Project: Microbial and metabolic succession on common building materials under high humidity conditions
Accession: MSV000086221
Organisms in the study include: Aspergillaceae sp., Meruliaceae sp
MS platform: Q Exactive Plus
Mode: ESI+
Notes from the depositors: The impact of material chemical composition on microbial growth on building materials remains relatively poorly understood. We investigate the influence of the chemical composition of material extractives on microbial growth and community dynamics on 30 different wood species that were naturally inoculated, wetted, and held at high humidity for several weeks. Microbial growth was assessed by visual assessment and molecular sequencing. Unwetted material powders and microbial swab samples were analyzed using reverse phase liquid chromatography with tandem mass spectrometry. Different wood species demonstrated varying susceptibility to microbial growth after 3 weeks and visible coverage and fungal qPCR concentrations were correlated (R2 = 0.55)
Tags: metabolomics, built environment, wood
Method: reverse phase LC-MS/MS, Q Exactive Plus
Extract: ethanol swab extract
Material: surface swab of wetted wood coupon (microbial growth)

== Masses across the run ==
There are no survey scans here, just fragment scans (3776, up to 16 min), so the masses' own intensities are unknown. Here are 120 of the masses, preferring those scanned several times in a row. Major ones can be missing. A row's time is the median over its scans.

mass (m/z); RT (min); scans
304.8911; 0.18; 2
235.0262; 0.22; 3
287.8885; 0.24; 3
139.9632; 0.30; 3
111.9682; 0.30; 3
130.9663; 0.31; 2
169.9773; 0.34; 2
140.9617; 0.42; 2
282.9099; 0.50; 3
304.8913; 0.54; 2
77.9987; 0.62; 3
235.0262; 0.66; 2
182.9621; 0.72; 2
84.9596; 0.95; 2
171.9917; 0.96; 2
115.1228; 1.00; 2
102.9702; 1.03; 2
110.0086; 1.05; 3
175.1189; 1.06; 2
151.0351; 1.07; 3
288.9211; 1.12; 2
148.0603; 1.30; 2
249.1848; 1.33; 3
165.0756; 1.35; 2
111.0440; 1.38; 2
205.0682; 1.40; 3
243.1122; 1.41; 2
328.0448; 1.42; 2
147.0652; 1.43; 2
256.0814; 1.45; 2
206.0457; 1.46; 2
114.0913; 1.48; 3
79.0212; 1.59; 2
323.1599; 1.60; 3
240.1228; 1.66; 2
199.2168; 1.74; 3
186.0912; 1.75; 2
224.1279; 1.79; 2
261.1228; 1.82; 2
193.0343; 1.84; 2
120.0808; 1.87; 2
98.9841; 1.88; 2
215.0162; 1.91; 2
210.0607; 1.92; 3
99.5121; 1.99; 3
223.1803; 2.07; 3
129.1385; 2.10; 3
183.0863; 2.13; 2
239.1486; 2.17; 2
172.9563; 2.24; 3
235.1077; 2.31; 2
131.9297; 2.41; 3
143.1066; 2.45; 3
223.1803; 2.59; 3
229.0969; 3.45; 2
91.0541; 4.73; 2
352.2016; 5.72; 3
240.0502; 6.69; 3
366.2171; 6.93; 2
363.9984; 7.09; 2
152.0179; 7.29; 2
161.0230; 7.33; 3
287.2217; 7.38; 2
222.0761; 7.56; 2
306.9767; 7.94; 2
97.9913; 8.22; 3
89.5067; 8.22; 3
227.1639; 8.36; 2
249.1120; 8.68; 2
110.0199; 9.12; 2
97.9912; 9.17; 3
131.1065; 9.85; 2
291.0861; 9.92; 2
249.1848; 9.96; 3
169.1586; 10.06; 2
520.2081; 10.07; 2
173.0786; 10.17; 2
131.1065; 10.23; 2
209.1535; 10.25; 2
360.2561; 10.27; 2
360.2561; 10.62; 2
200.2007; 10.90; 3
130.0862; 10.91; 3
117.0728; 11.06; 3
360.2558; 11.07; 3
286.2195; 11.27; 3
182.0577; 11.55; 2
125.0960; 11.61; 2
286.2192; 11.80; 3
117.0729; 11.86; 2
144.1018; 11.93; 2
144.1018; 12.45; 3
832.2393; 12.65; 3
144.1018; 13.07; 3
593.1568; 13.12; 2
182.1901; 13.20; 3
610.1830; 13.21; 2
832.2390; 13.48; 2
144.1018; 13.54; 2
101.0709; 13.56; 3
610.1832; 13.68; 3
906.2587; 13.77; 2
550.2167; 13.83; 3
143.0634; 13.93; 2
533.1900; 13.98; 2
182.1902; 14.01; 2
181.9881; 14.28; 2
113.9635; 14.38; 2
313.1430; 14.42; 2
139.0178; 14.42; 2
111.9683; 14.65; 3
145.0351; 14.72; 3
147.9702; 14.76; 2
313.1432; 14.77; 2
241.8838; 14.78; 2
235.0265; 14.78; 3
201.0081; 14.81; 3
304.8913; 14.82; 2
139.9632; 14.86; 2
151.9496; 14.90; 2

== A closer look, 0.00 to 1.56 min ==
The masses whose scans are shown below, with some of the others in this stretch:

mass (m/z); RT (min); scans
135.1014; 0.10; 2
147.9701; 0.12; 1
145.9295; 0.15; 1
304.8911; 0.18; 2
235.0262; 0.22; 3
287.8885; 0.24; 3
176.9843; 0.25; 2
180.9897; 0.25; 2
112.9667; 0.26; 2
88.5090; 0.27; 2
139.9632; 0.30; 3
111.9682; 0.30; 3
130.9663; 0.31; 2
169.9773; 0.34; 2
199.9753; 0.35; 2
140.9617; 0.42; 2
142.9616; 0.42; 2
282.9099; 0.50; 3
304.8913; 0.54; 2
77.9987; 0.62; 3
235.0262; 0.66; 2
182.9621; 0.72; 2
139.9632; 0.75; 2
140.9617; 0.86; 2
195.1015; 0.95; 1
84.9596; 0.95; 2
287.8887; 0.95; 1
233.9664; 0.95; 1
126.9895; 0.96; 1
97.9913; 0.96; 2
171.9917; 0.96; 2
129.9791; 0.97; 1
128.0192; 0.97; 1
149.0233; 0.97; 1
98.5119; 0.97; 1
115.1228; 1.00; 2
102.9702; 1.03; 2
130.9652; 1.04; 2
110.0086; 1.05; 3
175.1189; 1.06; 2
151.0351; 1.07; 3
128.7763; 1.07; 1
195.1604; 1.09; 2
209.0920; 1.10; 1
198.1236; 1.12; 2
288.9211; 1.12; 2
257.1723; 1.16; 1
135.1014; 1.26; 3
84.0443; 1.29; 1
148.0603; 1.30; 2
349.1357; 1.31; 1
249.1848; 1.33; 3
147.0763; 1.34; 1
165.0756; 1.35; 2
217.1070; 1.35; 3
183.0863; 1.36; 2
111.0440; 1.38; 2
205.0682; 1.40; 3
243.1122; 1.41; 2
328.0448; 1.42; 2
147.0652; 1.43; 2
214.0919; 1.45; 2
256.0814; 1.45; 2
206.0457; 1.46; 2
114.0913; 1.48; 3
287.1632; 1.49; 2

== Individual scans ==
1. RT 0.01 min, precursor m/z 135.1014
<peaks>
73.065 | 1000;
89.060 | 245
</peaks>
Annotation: The ion is C6H15O3+. Confidence 1.00. Likely class: Organooxygen compounds.
Fragment ions: 73.065 C4H9O+; 89.060 C4H9O2+

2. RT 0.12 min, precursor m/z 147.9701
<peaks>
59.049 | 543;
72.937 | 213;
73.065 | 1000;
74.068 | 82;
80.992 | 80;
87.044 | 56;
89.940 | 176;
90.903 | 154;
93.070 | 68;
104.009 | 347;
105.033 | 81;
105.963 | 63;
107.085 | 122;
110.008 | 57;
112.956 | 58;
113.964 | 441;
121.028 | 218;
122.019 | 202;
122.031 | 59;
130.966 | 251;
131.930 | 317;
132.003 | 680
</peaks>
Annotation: Mass differences fit C2H5NO2 to 72.937. No confident formula. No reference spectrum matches.

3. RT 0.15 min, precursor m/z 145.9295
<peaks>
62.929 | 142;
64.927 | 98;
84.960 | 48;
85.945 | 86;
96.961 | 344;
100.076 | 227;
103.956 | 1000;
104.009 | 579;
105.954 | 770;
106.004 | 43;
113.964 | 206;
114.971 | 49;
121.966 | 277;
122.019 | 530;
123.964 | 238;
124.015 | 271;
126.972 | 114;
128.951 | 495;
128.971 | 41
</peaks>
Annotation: Reads as iron adduct ion (FeC2H2O4+). Confidence 0.97.

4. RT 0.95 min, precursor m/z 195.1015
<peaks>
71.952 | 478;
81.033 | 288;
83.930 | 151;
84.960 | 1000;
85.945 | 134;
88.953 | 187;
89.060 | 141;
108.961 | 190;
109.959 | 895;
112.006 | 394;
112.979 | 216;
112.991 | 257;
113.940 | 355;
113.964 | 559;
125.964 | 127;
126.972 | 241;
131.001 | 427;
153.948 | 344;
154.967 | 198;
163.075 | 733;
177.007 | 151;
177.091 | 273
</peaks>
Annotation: Likely formula C11H14O3 ([M+H]+, ion C11H15O3+). Some main peaks are unassigned, so the spectrum may be mixed.

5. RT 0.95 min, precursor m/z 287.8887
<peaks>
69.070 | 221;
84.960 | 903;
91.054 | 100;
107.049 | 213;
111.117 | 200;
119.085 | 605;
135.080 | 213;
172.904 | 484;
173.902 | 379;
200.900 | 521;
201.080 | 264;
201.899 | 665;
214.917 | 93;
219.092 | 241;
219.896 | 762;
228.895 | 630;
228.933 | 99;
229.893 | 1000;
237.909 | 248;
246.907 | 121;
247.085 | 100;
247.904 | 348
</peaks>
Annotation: Likely inorganic or metal-containing ion. Confidence 0.80.

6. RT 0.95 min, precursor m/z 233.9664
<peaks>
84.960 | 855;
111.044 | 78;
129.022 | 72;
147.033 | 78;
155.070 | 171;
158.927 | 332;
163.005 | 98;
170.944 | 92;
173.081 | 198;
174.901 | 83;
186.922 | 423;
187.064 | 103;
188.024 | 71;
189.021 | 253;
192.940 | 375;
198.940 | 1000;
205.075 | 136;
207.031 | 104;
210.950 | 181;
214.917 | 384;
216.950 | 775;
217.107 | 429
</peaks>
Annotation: Likely inorganic or metal-containing ion. Confidence 0.80.

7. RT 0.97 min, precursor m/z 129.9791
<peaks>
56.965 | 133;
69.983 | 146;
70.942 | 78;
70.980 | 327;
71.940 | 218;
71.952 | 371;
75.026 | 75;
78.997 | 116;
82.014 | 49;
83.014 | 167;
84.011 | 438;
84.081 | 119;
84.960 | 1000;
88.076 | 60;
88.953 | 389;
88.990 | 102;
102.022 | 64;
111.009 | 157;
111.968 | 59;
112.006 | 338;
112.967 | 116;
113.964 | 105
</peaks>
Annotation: No confident formula. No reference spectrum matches.

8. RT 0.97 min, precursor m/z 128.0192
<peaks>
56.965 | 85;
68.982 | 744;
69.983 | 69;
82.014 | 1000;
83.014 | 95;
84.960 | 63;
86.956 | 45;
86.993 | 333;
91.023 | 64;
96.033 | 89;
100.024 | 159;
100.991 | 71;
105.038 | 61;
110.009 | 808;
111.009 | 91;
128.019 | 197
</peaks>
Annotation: Reads as magnesium adduct ion (MgC3H6NO3+). Confidence 0.56.

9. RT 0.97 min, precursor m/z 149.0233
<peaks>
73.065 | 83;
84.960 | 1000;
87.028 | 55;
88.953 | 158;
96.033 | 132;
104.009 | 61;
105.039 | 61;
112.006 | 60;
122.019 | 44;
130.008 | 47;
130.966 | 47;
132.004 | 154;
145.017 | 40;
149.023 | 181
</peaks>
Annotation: Tentative composition C8H5O3+. A better scan would help confirm this. Some main peaks are unassigned, so the spectrum may be mixed.

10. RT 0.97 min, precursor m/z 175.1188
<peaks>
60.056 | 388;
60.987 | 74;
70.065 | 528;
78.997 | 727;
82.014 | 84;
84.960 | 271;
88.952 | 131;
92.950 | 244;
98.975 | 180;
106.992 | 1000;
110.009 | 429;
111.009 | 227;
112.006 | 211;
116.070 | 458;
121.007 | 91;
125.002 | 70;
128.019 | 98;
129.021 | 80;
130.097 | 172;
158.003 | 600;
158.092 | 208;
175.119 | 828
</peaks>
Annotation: The ion is C6H15N4O2+. Some main peaks are unassigned, so the spectrum may be mixed.

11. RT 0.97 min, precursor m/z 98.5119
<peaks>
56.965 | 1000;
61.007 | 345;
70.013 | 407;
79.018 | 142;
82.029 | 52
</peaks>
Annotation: No confident formula. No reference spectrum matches.

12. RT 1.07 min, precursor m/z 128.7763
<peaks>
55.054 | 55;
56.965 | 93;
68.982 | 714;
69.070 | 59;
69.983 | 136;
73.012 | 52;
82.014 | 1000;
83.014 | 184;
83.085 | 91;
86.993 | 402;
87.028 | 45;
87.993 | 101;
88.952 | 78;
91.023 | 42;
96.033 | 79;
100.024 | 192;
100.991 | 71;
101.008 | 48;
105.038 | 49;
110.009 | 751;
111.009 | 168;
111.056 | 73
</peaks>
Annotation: No confident formula. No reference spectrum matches.

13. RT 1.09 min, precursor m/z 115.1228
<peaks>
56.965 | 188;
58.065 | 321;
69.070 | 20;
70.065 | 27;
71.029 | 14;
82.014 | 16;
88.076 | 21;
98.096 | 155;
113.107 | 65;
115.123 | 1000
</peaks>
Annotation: The ion is C6H15N2+. Confidence 1.00.
Fragment ions: 58.065 C3H8N+; 69.070 C5H9+; 70.065 C4H8N+; 98.096 C6H12N+; 115.123 precursor

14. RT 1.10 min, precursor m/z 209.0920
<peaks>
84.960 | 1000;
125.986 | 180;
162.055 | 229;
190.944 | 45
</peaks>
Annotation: Tentative composition C10H13N2O3+. Another ion of the same compound would help confirm this. Some main peaks are unassigned, so the spectrum may be mixed.

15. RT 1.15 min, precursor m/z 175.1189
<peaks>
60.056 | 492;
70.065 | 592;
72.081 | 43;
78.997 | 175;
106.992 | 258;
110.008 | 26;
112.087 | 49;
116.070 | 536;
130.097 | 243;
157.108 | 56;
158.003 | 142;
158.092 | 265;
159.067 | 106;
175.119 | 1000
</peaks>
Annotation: C6H14N4O2, seen as [M+H]+. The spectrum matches Arginine, N=C(N)NCCCC(N)C(=O)O (MSI level 2). Compound class: Organic acids and derivatives > Carboxylic acids and derivatives.
Fragment ions: 70.065 C4H8N+; 72.081 C4H10N+; 112.087 C5H10N3+; 116.070 C5H10NO2+ from *CCCC(N)C(=O)O; 130.097 C5H12N3O+; 157.108 C6H13N4O+; 158.092 C6H12N3O2+; 175.119 precursor

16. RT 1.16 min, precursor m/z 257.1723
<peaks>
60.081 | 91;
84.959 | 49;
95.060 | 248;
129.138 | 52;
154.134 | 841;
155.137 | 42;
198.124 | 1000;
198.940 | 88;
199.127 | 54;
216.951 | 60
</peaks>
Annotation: By mass alone: 154.134 C8H16N3+, 129.138 C7H17N2+, 95.060 C5H7N2+, 60.081 C3H10N+. Tentative formulas, best first: C10H21N6O2+ 0.14. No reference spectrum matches.

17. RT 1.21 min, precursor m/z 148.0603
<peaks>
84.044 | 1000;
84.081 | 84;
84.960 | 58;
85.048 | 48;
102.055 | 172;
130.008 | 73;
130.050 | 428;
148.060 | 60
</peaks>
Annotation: Putatively glutamic acid (C5H9NO4, [M+H]+): NC(CCC(=O)O)C(=O)O. (Organic acids and derivatives / Carboxylic acids and derivatives).
Fragment ions: 84.044 C4H6NO+; 102.055 C4H8NO2+; 130.050 C5H8NO3+; 148.060 precursor

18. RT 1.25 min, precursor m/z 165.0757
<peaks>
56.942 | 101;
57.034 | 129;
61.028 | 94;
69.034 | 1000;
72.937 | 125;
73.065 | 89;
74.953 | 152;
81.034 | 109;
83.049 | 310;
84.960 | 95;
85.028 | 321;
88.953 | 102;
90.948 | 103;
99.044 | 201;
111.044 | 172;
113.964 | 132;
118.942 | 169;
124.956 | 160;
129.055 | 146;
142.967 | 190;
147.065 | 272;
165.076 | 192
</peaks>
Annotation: The ion is C6H13O5+. Confidence 1.00.
Fragment ions: 57.034 C3H5O+; 61.028 C2H5O2+; 69.034 C4H5O+; 73.065 C4H9O+; 81.034 C5H5O+; 83.049 C5H7O+; 85.028 C4H5O2+; 99.044 C5H7O2+; 111.044 C6H7O2+; 129.055 C6H9O3+; 147.065 C6H11O4+; 165.076 precursor

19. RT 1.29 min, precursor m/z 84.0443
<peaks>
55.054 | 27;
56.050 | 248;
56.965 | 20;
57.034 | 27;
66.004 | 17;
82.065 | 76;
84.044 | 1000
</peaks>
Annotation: The ion is C4H6NO+. May be an in-source fragment. Confidence 0.99.
Fragment ions: 56.050 C3H6N+; 57.034 C3H5O+; 84.044 precursor

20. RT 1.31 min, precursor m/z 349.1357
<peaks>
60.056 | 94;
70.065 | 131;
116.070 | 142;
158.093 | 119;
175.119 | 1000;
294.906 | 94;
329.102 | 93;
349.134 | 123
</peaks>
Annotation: Likely formula C12H20N4O8 ([M+H]+, ion C12H21N4O8+). Confidence 0.95. Likely class: Carboxylic acids and derivatives.
Possible structures for C12H20N4O8 [M+H]+ (probability): 0.17 N=C(N)NCCCC(NC(=O)C(O)(CC(=O)O)CC(=O)O)C(=O)O; 0.04 NC(N)=NCCCC(N)C(=O)OC(=O)CC(O)(CC(=O)O)C(=O)O; 0.03 N2-(2-Carboxymethyl-2-hydroxysuccinoyl)arginine, COC(=O)C(O)(CC(=O)O)C(=O)NC(CCCNC(=N)N)C(=O)O; 0.76 none of these
Fragment ions: 70.065 C4H8N+; 116.070 C5H10NO2+; 158.093 C6H12N3O2+; 175.119 C6H15N4O2+; 349.134 precursor

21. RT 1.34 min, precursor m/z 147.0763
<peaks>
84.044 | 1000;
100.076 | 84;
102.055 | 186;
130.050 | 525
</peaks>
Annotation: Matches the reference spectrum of Glutamine. Formula C5H10N2O3, ion [M+H]+, structure N=C(O)CCC(N)C(=O)O. Class: Carboxylic acids and derivatives.
Fragment ions: 84.044 C4H6NO+; 102.055 C4H8NO2+; 130.050 C5H8NO3+

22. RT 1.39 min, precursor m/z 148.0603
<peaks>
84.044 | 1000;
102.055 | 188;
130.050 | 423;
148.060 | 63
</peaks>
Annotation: C5H9NO4, seen as [M+H]+. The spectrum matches glutamic acid, NC(CCC(=O)O)C(=O)O (MSI level 2). Compound class: Organic acids and derivatives > Carboxylic acids and derivatives.
Fragment ions: 84.044 C4H6NO+; 102.055 C4H8NO2+; 130.050 C5H8NO3+; 148.060 precursor

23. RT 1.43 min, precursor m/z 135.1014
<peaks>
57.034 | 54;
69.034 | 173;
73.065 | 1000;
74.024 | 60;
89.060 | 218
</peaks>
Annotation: Likely 2-(2-Ethoxyethoxy)ethanol, CCOCCOCCO (C6H14O3, [M+H]+). Confidence 0.77. Likely class: Organooxygen compounds.
Possible structures for C6H14O3 [M+H]+ (probability): 0.77 2-(2-Ethoxyethoxy)ethanol, CCOCCOCCO; 0.23 none of these
Fragment ions: 57.034 C3H5O+; 69.034 C4H5O+; 73.065 C4H9O+ from *CCOCC; 89.060 C4H9O2+

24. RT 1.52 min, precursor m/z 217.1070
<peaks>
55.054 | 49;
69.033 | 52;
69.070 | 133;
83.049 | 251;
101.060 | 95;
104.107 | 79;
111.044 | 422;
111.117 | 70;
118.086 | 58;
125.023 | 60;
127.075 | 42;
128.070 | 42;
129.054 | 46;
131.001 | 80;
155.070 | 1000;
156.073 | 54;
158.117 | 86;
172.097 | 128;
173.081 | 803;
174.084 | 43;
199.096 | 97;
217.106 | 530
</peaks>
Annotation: Tentatively Lactone G (AA-DEG), O=C1CCCCC(=O)OCCOCCO1 (C10H16O5, [M+H]+). Confidence 0.60.
Possible structures for C10H16O5 [M+H]+ (probability): 0.60 Lactone G (AA-DEG), O=C1CCCCC(=O)OCCOCCO1; 0.40 none of these
Fragment ions: 55.054 C4H7+; 69.033 C4H5O+; 69.070 C5H9+; 83.049 C5H7O+; 101.060 C5H9O2+; 111.044 C6H7O2+; 111.117 C8H15+; 127.075 C7H11O2+; 129.054 C6H9O3+; 155.070 C8H11O3+; 173.081 C8H13O4+; 199.096 C10H15O4+; 217.106 precursor

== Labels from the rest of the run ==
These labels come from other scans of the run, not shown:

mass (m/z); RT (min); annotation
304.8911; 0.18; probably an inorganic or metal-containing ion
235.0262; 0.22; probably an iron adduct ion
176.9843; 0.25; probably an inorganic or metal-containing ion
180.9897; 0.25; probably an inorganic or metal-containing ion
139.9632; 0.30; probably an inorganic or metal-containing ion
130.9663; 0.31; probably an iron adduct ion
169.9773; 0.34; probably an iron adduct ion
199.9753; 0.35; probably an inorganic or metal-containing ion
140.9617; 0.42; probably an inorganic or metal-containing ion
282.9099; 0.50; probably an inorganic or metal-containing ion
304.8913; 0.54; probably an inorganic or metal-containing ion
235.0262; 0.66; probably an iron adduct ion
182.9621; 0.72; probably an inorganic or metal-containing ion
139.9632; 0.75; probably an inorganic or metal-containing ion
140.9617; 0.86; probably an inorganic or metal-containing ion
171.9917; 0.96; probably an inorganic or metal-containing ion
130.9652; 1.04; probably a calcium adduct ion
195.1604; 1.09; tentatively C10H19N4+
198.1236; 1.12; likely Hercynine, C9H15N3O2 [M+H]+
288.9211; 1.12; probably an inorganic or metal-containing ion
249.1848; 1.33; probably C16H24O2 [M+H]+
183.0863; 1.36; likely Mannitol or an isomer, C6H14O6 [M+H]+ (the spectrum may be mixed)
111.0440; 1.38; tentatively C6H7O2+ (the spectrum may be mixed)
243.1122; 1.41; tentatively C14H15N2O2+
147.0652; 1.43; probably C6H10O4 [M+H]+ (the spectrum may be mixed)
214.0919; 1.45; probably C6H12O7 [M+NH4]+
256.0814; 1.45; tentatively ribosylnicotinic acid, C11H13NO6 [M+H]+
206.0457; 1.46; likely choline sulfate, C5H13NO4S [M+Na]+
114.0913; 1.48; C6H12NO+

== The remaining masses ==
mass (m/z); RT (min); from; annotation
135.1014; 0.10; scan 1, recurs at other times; C6H15O3+ (perhaps background, or a peak's tail)
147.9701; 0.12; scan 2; unknown
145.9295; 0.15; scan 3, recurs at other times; probably an iron adduct ion (perhaps background, or a peak's tail)
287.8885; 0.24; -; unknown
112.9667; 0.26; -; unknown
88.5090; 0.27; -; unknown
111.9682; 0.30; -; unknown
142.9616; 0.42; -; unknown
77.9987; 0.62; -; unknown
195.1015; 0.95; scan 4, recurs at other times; probably C11H14O3 [M+H]+ (the spectrum may be mixed) (perhaps background, or a peak's tail)
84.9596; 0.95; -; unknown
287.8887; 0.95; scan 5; probably an inorganic or metal-containing ion
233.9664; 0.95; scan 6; probably an inorganic or metal-containing ion
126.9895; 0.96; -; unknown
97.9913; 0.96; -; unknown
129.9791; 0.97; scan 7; unknown
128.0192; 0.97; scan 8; probably a magnesium adduct ion
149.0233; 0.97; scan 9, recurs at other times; tentatively C8H5O3+ (the spectrum may be mixed) (perhaps background, or a peak's tail)
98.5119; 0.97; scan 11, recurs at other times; unknown (perhaps background, or a peak's tail)
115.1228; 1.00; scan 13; C6H15N2+
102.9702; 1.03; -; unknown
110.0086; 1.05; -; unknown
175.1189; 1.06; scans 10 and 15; putatively Arginine, C6H14N4O2 [M+H]+
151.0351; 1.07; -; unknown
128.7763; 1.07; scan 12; unknown
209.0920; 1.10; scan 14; tentatively C10H13N2O3+ (the spectrum may be mixed)
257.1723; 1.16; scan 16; unknown
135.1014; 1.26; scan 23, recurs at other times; likely 2-(2-Ethoxyethoxy)ethanol, C6H14O3 [M+H]+, usually a lab contaminant (perhaps background, or a peak's tail)
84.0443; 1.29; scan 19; C4H6NO+
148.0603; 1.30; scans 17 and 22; putatively glutamic acid, C5H9NO4 [M+H]+
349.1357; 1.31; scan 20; probably C12H20N4O8 [M+H]+
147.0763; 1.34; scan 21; putatively Glutamine, C5H10N2O3 [M+H]+
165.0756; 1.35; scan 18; C6H13O5+
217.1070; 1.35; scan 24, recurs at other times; tentatively Lactone G (AA-DEG), C10H16O5 [M+H]+, usually a lab contaminant (perhaps background, or a peak's tail)
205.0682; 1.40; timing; probably [M+Na]+ of the molecule that gives 183.0863 (likely Mannitol or an isomer)
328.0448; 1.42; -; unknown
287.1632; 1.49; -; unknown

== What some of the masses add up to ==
- At 1.36 min, 2 masses probably come from one molecule, likely Mannitol or an isomer (C6H14O6): 183.0863 [M+H]+ and 205.0682 [M+Na]+.